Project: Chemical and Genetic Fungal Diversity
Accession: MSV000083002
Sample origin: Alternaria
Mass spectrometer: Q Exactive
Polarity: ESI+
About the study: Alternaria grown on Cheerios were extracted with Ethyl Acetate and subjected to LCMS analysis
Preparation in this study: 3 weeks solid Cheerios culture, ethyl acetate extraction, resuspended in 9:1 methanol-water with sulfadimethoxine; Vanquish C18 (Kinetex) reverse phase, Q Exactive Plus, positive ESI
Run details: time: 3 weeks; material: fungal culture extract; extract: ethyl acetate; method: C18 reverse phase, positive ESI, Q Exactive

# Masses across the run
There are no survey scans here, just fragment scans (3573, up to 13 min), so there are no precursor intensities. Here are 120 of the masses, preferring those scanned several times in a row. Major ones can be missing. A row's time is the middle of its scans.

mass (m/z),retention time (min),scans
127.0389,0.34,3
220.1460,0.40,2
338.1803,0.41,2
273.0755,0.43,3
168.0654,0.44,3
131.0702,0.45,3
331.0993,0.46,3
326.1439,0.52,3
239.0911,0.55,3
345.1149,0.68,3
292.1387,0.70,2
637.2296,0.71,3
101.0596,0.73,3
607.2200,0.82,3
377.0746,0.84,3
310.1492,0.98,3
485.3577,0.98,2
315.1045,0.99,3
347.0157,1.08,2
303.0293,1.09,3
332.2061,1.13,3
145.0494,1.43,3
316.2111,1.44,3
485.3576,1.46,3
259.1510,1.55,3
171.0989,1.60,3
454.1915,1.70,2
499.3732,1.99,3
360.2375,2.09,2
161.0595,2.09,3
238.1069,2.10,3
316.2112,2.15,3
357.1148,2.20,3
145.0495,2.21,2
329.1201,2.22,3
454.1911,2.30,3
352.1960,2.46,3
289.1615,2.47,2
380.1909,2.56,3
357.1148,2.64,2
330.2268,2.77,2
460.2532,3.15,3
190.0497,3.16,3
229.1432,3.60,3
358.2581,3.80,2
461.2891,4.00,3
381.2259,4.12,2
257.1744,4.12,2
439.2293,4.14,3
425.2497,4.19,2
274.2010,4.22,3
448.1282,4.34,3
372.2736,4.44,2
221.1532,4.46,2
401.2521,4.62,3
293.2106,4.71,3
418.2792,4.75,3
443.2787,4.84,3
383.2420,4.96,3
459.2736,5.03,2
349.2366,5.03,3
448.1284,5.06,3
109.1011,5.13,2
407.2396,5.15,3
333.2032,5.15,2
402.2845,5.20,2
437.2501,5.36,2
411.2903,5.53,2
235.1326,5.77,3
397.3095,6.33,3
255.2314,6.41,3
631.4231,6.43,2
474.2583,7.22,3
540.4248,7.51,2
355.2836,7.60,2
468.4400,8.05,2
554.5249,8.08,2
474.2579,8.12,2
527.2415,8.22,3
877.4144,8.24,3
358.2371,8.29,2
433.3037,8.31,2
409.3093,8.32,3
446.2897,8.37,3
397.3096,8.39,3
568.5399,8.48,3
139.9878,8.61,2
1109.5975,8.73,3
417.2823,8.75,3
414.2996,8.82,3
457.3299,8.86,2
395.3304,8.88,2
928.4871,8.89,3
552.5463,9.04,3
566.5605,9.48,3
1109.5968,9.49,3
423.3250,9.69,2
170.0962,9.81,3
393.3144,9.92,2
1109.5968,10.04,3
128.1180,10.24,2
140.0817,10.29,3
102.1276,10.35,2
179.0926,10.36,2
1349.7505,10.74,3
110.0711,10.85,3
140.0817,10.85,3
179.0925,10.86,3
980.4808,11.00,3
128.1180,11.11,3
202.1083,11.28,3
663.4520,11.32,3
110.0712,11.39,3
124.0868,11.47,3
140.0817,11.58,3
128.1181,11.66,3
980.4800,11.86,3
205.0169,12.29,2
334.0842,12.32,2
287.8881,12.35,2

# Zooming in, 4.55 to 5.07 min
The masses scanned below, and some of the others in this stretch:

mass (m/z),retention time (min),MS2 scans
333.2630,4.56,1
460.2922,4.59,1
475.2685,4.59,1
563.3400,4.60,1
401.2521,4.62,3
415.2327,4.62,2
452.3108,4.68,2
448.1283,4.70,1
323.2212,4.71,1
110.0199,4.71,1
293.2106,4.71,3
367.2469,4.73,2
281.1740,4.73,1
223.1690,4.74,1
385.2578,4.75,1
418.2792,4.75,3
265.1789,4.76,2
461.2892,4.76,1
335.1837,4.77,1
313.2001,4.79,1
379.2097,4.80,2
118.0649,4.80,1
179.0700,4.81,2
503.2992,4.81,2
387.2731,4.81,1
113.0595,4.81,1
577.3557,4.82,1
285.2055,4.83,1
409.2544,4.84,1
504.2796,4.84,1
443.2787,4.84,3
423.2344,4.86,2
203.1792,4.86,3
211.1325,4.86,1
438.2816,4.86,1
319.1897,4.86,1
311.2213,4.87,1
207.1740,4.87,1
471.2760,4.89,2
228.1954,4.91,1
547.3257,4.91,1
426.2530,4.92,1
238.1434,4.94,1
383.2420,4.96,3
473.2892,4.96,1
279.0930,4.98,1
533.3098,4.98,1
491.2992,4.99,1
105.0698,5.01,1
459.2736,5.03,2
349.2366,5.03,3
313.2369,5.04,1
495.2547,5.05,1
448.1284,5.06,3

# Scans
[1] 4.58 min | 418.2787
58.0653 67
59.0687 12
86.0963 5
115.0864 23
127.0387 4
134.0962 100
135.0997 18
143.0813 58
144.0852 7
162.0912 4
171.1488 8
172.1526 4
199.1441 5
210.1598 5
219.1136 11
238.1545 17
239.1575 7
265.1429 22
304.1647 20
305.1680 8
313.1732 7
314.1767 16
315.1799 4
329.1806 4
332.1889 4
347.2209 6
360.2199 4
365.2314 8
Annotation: Best ion formula, uncertain: C21H40NO7+. A better scan would help confirm this.

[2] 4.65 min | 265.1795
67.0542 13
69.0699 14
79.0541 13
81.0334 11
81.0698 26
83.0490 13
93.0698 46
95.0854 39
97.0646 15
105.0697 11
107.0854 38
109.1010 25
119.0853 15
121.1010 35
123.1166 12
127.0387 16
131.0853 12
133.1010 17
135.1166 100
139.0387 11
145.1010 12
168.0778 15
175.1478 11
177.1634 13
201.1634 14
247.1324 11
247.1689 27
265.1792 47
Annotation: Level 3: related to the [M+H-H2O]+ ion of 5-hydroxyculmorin, CC1(C)C(O)CCC2(C)C3C(O)CC2(C)C(O)C31, with +CO (+27.9949 Da). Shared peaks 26, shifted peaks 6. That gives C16H25O3+. The link is tentative.
Annotated peaks: 265.1792 C16H25O3+ (precursor); 247.1689 C16H23O2+ loss of H2O; 201.1634 C15H21+ loss of CH2O2 + H2O; 177.1634 C13H21+ loss of C3H4O3; 175.1478 C13H19+ loss of C3H6O3; 145.1010 C11H13+; 135.1166 C10H15+; 133.1010 C10H13+; 131.0853 C10H11+; 123.1166 C9H15+; 119.0853 C9H11+; 109.1010 C8H13+; 107.0854 C8H11+; 105.0697 C8H9+; 97.0646 C6H9O+; 95.0854 C7H11+; 93.0698 C7H9+; 81.0698 C6H9+; 79.0541 C6H7+; 69.0699 C5H9+; 67.0542 C5H7+

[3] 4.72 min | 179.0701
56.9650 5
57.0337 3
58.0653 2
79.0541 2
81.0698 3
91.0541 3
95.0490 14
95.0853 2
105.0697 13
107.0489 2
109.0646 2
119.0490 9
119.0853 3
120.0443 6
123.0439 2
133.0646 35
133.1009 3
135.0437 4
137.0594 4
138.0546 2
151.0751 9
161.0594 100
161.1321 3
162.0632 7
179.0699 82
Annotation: Level 3: related to the [M+H-H2O]+ ion of 3,4-dihydroxyphenylglycol, OCC(O)c1ccc(O)c(O)c1, with +C2H2 (+26.0157 Da). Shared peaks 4, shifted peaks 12. Ion formula C10H11O3+. The scaffold is a hypothesis.
Annotated peaks: 179.0699 C10H11O3+ (precursor); 161.0594 C10H9O2+ loss of H2O; 151.0751 C9H11O2+ loss of CO; 137.0594 C8H9O2+ loss of C2H2O; 135.0437 C8H7O2+ loss of C2H4O; 133.0646 C9H9O+ loss of CH2O2; 123.0439 C7H7O2+ loss of C3H4O; 119.0490 C8H7O+ loss of C2H4O2; 109.0646 C7H9O+ loss of C3H2O2; 107.0489 C7H7O+ loss of C3H4O2; 105.0697 C8H9+ loss of C2H2O3; 95.0853 C7H11+ loss of C3O3; 95.0490 C6H7O+ loss of C4H4O2; 81.0698 C6H9+ loss of C4H2O3; 79.0541 C6H7+

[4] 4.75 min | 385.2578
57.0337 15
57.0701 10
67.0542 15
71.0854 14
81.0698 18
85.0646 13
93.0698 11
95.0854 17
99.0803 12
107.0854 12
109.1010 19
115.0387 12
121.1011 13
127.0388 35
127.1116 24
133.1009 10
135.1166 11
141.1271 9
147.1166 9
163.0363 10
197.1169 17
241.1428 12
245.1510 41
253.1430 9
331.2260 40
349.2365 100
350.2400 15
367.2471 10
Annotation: The ion is C21H37O6+. Estimated probability 0.95.
Annotated peaks: 367.2471 C21H35O5+ loss of H2O; 349.2365 C21H33O4+ loss of 2 H2O; 331.2260 C21H31O3+ loss of 3 H2O; 253.1430 C14H21O4+; 241.1428 C13H21O4+; 197.1169 C11H17O3+; 147.1166 C11H15+; 141.1271 C9H17O+; 135.1166 C10H15+; 133.1009 C10H13+; 127.1116 C8H15O+; 127.0388 C6H7O3+; 115.0387 C5H7O3+; 109.1010 C8H13+; 107.0854 C8H11+; 99.0803 C6H11O+; 95.0854 C7H11+; 93.0698 C7H9+; 85.0646 C5H9O+; 81.0698 C6H9+; 71.0854 C5H11+; 67.0542 C5H7+; 57.0701 C4H9+; 57.0337 C3H5O+

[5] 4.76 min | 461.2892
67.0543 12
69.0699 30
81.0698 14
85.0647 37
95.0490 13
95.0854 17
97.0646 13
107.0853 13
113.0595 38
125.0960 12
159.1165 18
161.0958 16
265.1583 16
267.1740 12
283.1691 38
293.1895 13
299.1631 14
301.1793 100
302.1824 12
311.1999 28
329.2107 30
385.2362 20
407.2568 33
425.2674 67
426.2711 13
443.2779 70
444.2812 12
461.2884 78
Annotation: The ion is C27H41O6+. Estimated probability 1.00.
Annotated peaks: 461.2884 C27H41O6+ (precursor); 443.2779 C27H39O5+ loss of H2O; 425.2674 C27H37O4+ loss of 2 H2O; 407.2568 C27H35O3+ loss of 3 H2O; 385.2362 C24H33O4+ loss of C3H8O2; 329.2107 C21H29O3+; 311.1999 C21H27O2+; 301.1793 C19H25O3+; 299.1631 C19H23O3+; 283.1691 C19H23O2+; 267.1740 C19H23O+; 161.0958 C11H13O+; 159.1165 C12H15+; 125.0960 C8H13O+; 113.0595 C6H9O2+; 107.0853 C8H11+; 97.0646 C6H9O+; 95.0854 C7H11+; 95.0490 C6H7O+; 85.0647 C5H9O+; 81.0698 C6H9+; 69.0699 C5H9+; 67.0543 C5H7+

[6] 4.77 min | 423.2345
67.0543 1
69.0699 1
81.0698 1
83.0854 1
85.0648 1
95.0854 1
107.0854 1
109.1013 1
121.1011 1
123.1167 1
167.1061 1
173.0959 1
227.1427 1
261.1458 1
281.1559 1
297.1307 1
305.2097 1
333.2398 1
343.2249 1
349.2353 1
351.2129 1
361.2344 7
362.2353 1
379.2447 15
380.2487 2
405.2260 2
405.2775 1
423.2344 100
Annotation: Ion C21H36NaO7+, likely [M+Na]+ of C21H36O7; structure open. Estimated probability 0.92.
Annotated peaks: 423.2344 C21H36NaO7+ (precursor); 379.2447 C20H36NaO5+ loss of CO2; 361.2344 C20H34NaO4+ loss of CH2O3; 351.2129 C18H32NaO5+ loss of C3H4O2; 349.2353 C19H34NaO4+ loss of C2H2O3; 343.2249 C20H32NaO3+ loss of CH4O4; 333.2398 C19H34NaO3+ loss of C2H2O4; 297.1307 C13H22NaO6+; 261.1458 C14H22NaO3+; 227.1427 C16H19O+; 123.1167 C9H15+; 109.1013 C8H13+; 107.0854 C8H11+; 95.0854 C7H11+; 83.0854 C6H11+; 81.0698 C6H9+

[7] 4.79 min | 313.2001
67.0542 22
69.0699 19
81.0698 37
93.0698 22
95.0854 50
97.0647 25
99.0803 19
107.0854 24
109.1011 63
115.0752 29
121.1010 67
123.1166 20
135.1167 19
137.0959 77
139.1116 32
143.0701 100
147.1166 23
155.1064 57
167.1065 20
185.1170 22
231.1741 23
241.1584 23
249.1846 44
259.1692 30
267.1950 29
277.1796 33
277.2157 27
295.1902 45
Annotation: The ion is C17H29O5+. Estimated probability 1.00.
Annotated peaks: 295.1902 C17H27O4+ loss of H2O; 277.1796 C17H25O3+ loss of 2 H2O; 267.1950 C16H27O3+ loss of CH2O2; 259.1692 C17H23O2+ loss of 3 H2O; 249.1846 C16H25O2+ loss of CH2O2 + H2O; 241.1584 C17H21O+; 231.1741 C16H23O+; 185.1170 C10H17O3+; 167.1065 C10H15O2+; 155.1064 C9H15O2+; 147.1166 C11H15+; 143.0701 C7H11O3+; 139.1116 C9H15O+; 137.0959 C9H13O+; 135.1167 C10H15+; 123.1166 C9H15+; 115.0752 C6H11O2+; 109.1011 C8H13+; 107.0854 C8H11+; 99.0803 C6H11O+; 97.0647 C6H9O+; 95.0854 C7H11+; 93.0698 C7H9+; 81.0698 C6H9+; 69.0699 C5H9+; 67.0542 C5H7+

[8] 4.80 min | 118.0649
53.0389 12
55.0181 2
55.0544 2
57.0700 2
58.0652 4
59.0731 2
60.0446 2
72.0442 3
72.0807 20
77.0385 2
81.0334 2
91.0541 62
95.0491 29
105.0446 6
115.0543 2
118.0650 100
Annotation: The ion is C8H8N+. Estimated probability 1.00.
Annotated peaks: 118.0650 C8H8N+ (precursor); 91.0541 C7H7+ loss of HCN; 53.0389 C4H5+ loss of C4H3N

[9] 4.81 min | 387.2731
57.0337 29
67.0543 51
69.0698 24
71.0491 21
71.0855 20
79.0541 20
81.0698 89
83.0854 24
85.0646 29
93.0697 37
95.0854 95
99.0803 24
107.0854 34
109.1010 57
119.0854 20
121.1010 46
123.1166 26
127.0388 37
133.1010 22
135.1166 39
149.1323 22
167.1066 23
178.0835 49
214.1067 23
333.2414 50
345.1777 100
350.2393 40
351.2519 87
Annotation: Ion C21H39O6+, likely [M+H]+ of C21H38O6; structure open. Estimated probability 0.86.
Annotated peaks: 351.2519 C21H35O4+ loss of 2 H2O; 333.2414 C21H33O3+ loss of 3 H2O; 167.1066 C10H15O2+; 149.1323 C11H17+; 135.1166 C10H15+; 133.1010 C10H13+; 127.0388 C6H7O3+; 123.1166 C9H15+; 119.0854 C9H11+; 109.1010 C8H13+; 107.0854 C8H11+; 99.0803 C6H11O+; 95.0854 C7H11+; 93.0697 C7H9+; 85.0646 C5H9O+; 83.0854 C6H11+; 81.0698 C6H9+; 79.0541 C6H7+; 71.0855 C5H11+; 71.0491 C4H7O+; 69.0698 C5H9+; 67.0543 C5H7+; 57.0337 C3H5O+

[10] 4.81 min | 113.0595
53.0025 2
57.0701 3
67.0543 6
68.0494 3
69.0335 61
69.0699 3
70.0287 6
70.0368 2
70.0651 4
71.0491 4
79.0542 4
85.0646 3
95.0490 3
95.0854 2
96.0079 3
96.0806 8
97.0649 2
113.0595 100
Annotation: The ion is C6H9O2+. Estimated probability 1.00.
Annotated peaks: 113.0595 C6H9O2+ (precursor); 95.0490 C6H7O+ loss of H2O; 85.0646 C5H9O+ loss of CO; 71.0491 C4H7O+ loss of C2H2O; 69.0699 C5H9+ loss of CO2; 69.0335 C4H5O+ loss of C2H4O; 67.0543 C5H7+ loss of CH2O2; 57.0701 C4H9+ loss of C2O2
Candidates for C6H10O3 [M+H-H2O]+, with the chance of each: (Hydroxyethyl)methacrylate, C=C(C)C(=O)OCCO 39%; something else 61%

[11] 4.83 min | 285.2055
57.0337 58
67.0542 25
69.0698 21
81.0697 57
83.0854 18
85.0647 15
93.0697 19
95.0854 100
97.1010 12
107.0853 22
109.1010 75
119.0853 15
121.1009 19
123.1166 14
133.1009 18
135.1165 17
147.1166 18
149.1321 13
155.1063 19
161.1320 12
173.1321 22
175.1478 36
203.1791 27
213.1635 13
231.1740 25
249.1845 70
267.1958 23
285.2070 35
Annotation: The ion is C16H29O4+. Estimated probability 1.00.
Annotated peaks: 285.2070 C16H29O4+ (precursor); 267.1958 C16H27O3+ loss of H2O; 249.1845 C16H25O2+ loss of 2 H2O; 231.1740 C16H23O+ loss of 3 H2O; 213.1635 C16H21+; 203.1791 C15H23+; 175.1478 C13H19+; 173.1321 C13H17+; 155.1063 C9H15O2+; 149.1321 C11H17+; 147.1166 C11H15+; 135.1165 C10H15+; 133.1009 C10H13+; 123.1166 C9H15+; 119.0853 C9H11+; 109.1010 C8H13+; 107.0853 C8H11+; 97.1010 C7H13+; 95.0854 C7H11+; 93.0697 C7H9+; 85.0647 C5H9O+; 83.0854 C6H11+; 81.0697 C6H9+; 69.0698 C5H9+; 67.0542 C5H7+; 57.0337 C3H5O+

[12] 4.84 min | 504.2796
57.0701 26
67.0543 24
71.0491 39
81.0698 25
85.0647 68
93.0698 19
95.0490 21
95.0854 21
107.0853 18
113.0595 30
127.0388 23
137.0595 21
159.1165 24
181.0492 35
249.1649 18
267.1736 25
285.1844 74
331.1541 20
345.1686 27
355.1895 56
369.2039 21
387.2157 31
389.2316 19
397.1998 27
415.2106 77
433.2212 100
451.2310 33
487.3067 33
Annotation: Best ion formula, uncertain: C24H42NO10+. Estimated probability 0.55.
Annotated peaks: 451.2310 C24H35O8+ loss of 2 H2O + NH3; 433.2212 C24H33O7+; 415.2106 C24H31O6+; 389.2316 C23H33O5+; 387.2157 C23H31O5+; 355.1895 C22H27O4+; 267.1736 C19H23O+; 181.0492 C9H9O4+; 159.1165 C12H15+; 137.0595 C8H9O2+; 127.0388 C6H7O3+; 113.0595 C6H9O2+; 107.0853 C8H11+; 95.0854 C7H11+; 95.0490 C6H7O+; 93.0698 C7H9+; 85.0647 C5H9O+; 81.0698 C6H9+; 71.0491 C4H7O+; 67.0543 C5H7+; 57.0701 C4H9+

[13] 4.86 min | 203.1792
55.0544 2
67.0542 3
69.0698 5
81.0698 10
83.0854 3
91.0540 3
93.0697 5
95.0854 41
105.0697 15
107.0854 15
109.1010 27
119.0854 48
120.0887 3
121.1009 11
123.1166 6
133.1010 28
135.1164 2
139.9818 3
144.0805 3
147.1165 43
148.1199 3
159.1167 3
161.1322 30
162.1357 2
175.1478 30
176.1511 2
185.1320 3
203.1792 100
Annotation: The ion is C15H23+. Estimated probability 1.00.
Annotated peaks: 203.1792 C15H23+ (precursor); 175.1478 C13H19+ loss of C2H4; 161.1322 C12H17+ loss of C3H6; 159.1167 C12H15+ loss of C3H8; 147.1165 C11H15+ loss of C4H8; 135.1164 C10H15+ loss of C5H8; 133.1010 C10H13+ loss of C5H10; 123.1166 C9H15+ loss of C6H8; 119.0854 C9H11+ loss of C6H12; 109.1010 C8H13+ loss of C7H10; 107.0854 C8H11+ loss of C7H12; 105.0697 C8H9+ loss of C7H14; 95.0854 C7H11+; 93.0697 C7H9+; 91.0540 C7H7+; 83.0854 C6H11+; 81.0698 C6H9+; 69.0698 C5H9+; 67.0542 C5H7+; 55.0544 C4H7+

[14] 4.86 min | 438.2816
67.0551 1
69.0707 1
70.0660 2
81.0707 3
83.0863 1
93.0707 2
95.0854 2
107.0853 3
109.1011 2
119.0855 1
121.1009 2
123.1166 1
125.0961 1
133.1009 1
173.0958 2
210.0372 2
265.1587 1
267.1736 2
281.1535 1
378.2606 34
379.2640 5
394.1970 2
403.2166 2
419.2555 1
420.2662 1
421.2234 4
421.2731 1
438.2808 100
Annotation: Best ion formula, uncertain: C22H41NNaO6+. Estimated probability 0.81.
Annotated peaks: 438.2808 C22H41NNaO6+ (precursor); 378.2606 C20H37NNaO4+ loss of C2H4O2; 267.1736 C19H23O+; 210.0372 C7H9NNaO5+; 173.0958 C12H13O+; 109.1011 C8H13+; 107.0853 C8H11+; 95.0854 C7H11+; 93.0707 C7H9+; 83.0863 C6H11+; 81.0707 C6H9+; 70.0660 C4H8N+

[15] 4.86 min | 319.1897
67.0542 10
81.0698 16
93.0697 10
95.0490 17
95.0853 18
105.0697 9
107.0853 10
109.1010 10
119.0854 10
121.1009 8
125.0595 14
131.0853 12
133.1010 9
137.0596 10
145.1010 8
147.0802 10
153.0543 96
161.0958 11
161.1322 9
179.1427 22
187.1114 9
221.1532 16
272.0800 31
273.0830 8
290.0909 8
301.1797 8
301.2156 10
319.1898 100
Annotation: The ion is C19H27O4+. Estimated probability 0.97.
Annotated peaks: 319.1898 C19H27O4+ (precursor); 301.1797 C19H25O3+ loss of H2O; 221.1532 C14H21O2+ loss of C5H6O2; 187.1114 C13H15O+; 179.1427 C12H19O+; 161.1322 C12H17+; 161.0958 C11H13O+; 153.0543 C8H9O3+; 147.0802 C10H11O+; 145.1010 C11H13+; 137.0596 C8H9O2+; 133.1010 C10H13+; 131.0853 C10H11+; 125.0595 C7H9O2+; 119.0854 C9H11+; 109.1010 C8H13+; 107.0853 C8H11+; 105.0697 C8H9+; 95.0853 C7H11+; 95.0490 C6H7O+; 93.0697 C7H9+; 81.0698 C6H9+; 67.0542 C5H7+

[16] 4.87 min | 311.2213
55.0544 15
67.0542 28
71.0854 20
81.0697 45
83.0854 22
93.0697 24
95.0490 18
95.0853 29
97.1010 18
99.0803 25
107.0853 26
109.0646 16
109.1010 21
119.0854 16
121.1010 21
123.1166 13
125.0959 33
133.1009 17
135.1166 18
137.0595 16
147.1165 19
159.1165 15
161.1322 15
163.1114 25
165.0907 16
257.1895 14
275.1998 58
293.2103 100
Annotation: The ion is C18H31O4+. Estimated probability 1.00.
Annotated peaks: 293.2103 C18H29O3+ loss of H2O; 275.1998 C18H27O2+ loss of 2 H2O; 257.1895 C18H25O+ loss of 3 H2O; 165.0907 C10H13O2+; 163.1114 C11H15O+; 161.1322 C12H17+; 159.1165 C12H15+; 147.1165 C11H15+; 137.0595 C8H9O2+; 135.1166 C10H15+; 133.1009 C10H13+; 125.0959 C8H13O+; 123.1166 C9H15+; 119.0854 C9H11+; 109.1010 C8H13+; 109.0646 C7H9O+; 107.0853 C8H11+; 99.0803 C6H11O+; 97.1010 C7H13+; 95.0853 C7H11+; 95.0490 C6H7O+; 93.0697 C7H9+; 83.0854 C6H11+; 81.0697 C6H9+; 71.0854 C5H11+; 67.0542 C5H7+; 55.0544 C4H7+

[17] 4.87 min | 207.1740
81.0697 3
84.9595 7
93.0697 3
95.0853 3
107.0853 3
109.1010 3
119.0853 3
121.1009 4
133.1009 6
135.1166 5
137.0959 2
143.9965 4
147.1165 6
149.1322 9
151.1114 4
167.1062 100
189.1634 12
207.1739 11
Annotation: Ion C14H23O+, likely [M+H]+ of C14H22O; structure open. Much of the strong signal is not assigned to this ion.

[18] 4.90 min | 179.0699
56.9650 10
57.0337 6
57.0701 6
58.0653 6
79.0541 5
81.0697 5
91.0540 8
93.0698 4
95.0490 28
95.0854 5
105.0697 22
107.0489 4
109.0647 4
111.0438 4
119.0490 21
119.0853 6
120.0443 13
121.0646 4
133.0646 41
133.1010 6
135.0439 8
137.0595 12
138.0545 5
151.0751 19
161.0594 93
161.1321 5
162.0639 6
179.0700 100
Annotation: Ion C10H11O3+, likely [M+H]+ of C10H10O3; structure open. Estimated probability 0.88.
Annotated peaks: 179.0700 C10H11O3+ (precursor); 161.0594 C10H9O2+ loss of H2O; 151.0751 C9H11O2+ loss of CO; 137.0595 C8H9O2+ loss of C2H2O; 135.0439 C8H7O2+ loss of C2H4O; 133.0646 C9H9O+ loss of CH2O2; 121.0646 C8H9O+ loss of C2H2O2; 119.0490 C8H7O+ loss of C2H4O2; 111.0438 C6H7O2+ loss of C4H4O; 109.0647 C7H9O+ loss of C3H2O2; 107.0489 C7H7O+ loss of C3H4O2; 105.0697 C8H9+ loss of C2H2O3; 95.0854 C7H11+ loss of C3O3; 95.0490 C6H7O+ loss of C4H4O2; 93.0698 C7H9+ loss of C3H2O3; 91.0540 C7H7+ loss of C3H4O3; 81.0697 C6H9+ loss of C4H2O3; 79.0541 C6H7+; 57.0337 C3H5O+

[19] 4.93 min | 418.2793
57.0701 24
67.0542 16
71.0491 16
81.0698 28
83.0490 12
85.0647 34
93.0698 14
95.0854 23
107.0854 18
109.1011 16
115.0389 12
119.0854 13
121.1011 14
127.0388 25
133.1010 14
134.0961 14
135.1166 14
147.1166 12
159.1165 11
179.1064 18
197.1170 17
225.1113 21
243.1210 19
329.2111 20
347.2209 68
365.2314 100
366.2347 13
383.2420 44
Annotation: Ion C21H40NO7+, likely [M+NH4]+ of C21H36O7; structure open. Estimated probability 0.98.
Annotated peaks: 383.2420 C21H35O6+ loss of H2O + NH3; 365.2314 C21H33O5+ loss of 2 H2O + NH3; 347.2209 C21H31O4+; 329.2111 C21H29O3+; 225.1113 C12H17O4+; 197.1170 C11H17O3+; 179.1064 C11H15O2+; 159.1165 C12H15+; 147.1166 C11H15+; 135.1166 C10H15+; 133.1010 C10H13+; 127.0388 C6H7O3+; 119.0854 C9H11+; 115.0389 C5H7O3+; 109.1011 C8H13+; 107.0854 C8H11+; 95.0854 C7H11+; 93.0698 C7H9+; 85.0647 C5H9O+; 83.0490 C5H7O+; 81.0698 C6H9+; 71.0491 C4H7O+; 67.0542 C5H7+; 57.0701 C4H9+

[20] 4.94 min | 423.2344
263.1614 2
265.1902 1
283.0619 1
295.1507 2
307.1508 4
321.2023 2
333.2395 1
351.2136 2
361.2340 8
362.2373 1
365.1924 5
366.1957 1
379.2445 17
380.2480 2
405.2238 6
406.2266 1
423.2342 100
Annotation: Ion C21H36NaO7+, likely [M+Na]+ of C21H36O7; structure open. Estimated probability 0.98.
Annotated peaks: 423.2342 C21H36NaO7+ (precursor); 405.2238 C21H34NaO6+ loss of H2O; 379.2445 C20H36NaO5+ loss of CO2; 365.1924 C18H30NaO6+ loss of C3H6O; 361.2340 C20H34NaO4+ loss of CH2O3; 351.2136 C18H32NaO5+ loss of C3H4O2; 333.2395 C19H34NaO3+ loss of C2H2O4; 321.2023 C17H30NaO4+; 307.1508 C15H24NaO5+; 295.1507 C14H24NaO5+; 263.1614 C14H24NaO3+
Candidates for C21H36O7 [M+Na]+, with the chance of each: CCC1OC(=O)C(C)C(O)C(C)C(=O)C(C)(O)CC(C)C(=O)C(C)C(O)C1C 8%; CCC1OC(=O)C(C)C(O)C(C)C2OC3(OC1(C)C(O)C3C)C(C)CC2(C)O 5%; CCC1OC(=O)C(C)C(O)C(C)C(O)C2(C)CC(C)C3(O2)OC1(C)C(O)C3C 4%; CCC1OC(=O)C(C)C(O)C(C)C(O)C(C)CC2(CO2)C(=O)C(C)C(O)C1C (in silico) 4%; CCC1OC(=O)C(C)C(O)C(C)C(O)C2(CO2)CC(C)C(=O)C(C)C(O)C1C (in silico) 3%; something else 76%

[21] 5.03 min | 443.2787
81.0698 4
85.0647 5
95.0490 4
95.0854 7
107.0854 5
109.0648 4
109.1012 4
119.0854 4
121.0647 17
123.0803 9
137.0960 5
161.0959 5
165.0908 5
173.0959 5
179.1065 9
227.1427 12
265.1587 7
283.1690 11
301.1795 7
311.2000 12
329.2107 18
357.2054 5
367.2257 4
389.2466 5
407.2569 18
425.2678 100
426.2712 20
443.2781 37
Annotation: The ion is C27H39O5+. Estimated probability 1.00.
Annotated peaks: 443.2781 C27H39O5+ (precursor); 425.2678 C27H37O4+ loss of H2O; 407.2569 C27H35O3+ loss of 2 H2O; 389.2466 C27H33O2+ loss of 3 H2O; 357.2054 C22H29O4+ loss of C5H10O; 329.2107 C21H29O3+; 311.2000 C21H27O2+; 301.1795 C19H25O3+; 283.1690 C19H23O2+; 265.1587 C19H21O+; 227.1427 C16H19O+; 179.1065 C11H15O2+; 173.0959 C12H13O+; 165.0908 C10H13O2+; 161.0959 C11H13O+; 137.0960 C9H13O+; 123.0803 C8H11O+; 121.0647 C8H9O+; 109.1012 C8H13+; 109.0648 C7H9O+; 107.0854 C8H11+; 95.0854 C7H11+; 95.0490 C6H7O+; 85.0647 C5H9O+

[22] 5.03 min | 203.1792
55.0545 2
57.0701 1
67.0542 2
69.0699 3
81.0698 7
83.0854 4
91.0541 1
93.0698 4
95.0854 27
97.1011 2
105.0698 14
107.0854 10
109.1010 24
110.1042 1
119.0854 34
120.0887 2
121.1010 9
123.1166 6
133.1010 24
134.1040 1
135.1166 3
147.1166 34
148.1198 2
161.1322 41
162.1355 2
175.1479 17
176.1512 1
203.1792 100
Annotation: The ion is C15H23+. Estimated probability 1.00.
Annotated peaks: 203.1792 C15H23+ (precursor); 175.1479 C13H19+ loss of C2H4; 161.1322 C12H17+ loss of C3H6; 147.1166 C11H15+ loss of C4H8; 135.1166 C10H15+ loss of C5H8; 133.1010 C10H13+ loss of C5H10; 123.1166 C9H15+ loss of C6H8; 119.0854 C9H11+ loss of C6H12; 109.1010 C8H13+ loss of C7H10; 107.0854 C8H11+ loss of C7H12; 105.0698 C8H9+ loss of C7H14; 95.0854 C7H11+; 93.0698 C7H9+; 83.0854 C6H11+; 81.0698 C6H9+; 69.0699 C5H9+; 67.0542 C5H7+; 55.0545 C4H7+

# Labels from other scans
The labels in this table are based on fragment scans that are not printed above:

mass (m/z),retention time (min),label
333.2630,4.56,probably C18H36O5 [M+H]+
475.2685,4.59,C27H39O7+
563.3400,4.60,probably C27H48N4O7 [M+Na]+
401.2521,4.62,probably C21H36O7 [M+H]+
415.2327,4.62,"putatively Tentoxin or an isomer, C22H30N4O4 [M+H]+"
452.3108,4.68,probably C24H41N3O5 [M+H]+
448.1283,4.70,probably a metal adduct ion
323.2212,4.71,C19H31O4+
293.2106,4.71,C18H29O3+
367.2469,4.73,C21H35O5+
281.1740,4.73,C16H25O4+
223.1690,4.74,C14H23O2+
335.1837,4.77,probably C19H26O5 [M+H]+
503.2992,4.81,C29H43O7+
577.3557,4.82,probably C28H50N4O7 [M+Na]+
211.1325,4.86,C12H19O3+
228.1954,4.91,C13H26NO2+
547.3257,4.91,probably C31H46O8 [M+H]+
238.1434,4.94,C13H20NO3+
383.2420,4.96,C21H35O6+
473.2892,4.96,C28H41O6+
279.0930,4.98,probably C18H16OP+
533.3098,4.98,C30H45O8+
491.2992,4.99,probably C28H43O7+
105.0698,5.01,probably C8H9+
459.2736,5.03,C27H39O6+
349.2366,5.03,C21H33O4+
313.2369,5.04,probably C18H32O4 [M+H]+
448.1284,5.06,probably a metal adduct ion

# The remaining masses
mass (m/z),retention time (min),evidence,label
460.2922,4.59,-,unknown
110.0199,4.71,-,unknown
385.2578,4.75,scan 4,C21H37O6+
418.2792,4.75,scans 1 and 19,probably C21H36O7 [M+NH4]+
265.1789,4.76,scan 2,C16H25O3+
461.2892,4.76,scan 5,C27H41O6+
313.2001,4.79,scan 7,C17H29O5+
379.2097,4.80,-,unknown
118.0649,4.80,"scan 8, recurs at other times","C8H8N+ (perhaps background, or a peak's tail)"
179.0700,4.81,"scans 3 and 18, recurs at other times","probably C10H10O3 [M+H]+ (perhaps background, or a peak's tail)"
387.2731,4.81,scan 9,probably C21H38O6 [M+H]+
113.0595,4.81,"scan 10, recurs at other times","C6H9O2+ (perhaps background, or a peak's tail)"
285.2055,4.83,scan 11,C16H29O4+
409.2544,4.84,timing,probably [M+Na]+ of the molecule that gives 387.2731 (C21H38O6)
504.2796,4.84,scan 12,tentatively C24H42NO10+
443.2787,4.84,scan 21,C27H39O5+
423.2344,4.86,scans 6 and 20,probably C21H36O7 [M+Na]+
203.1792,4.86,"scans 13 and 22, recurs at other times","C15H23+ (perhaps background, or a peak's tail)"
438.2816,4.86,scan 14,tentatively C22H41NNaO6+
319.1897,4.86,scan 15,C19H27O4+
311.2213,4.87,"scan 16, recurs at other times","C18H31O4+ (perhaps background, or a peak's tail)"
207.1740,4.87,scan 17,probably C14H22O [M+H]+ (the spectrum may be mixed)
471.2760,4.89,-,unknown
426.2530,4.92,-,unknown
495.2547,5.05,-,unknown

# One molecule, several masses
- At 4.81 min, 2 masses probably come from one molecule, C21H38O6: 387.2731 [M+H]+ and 409.2544 [M+Na]+.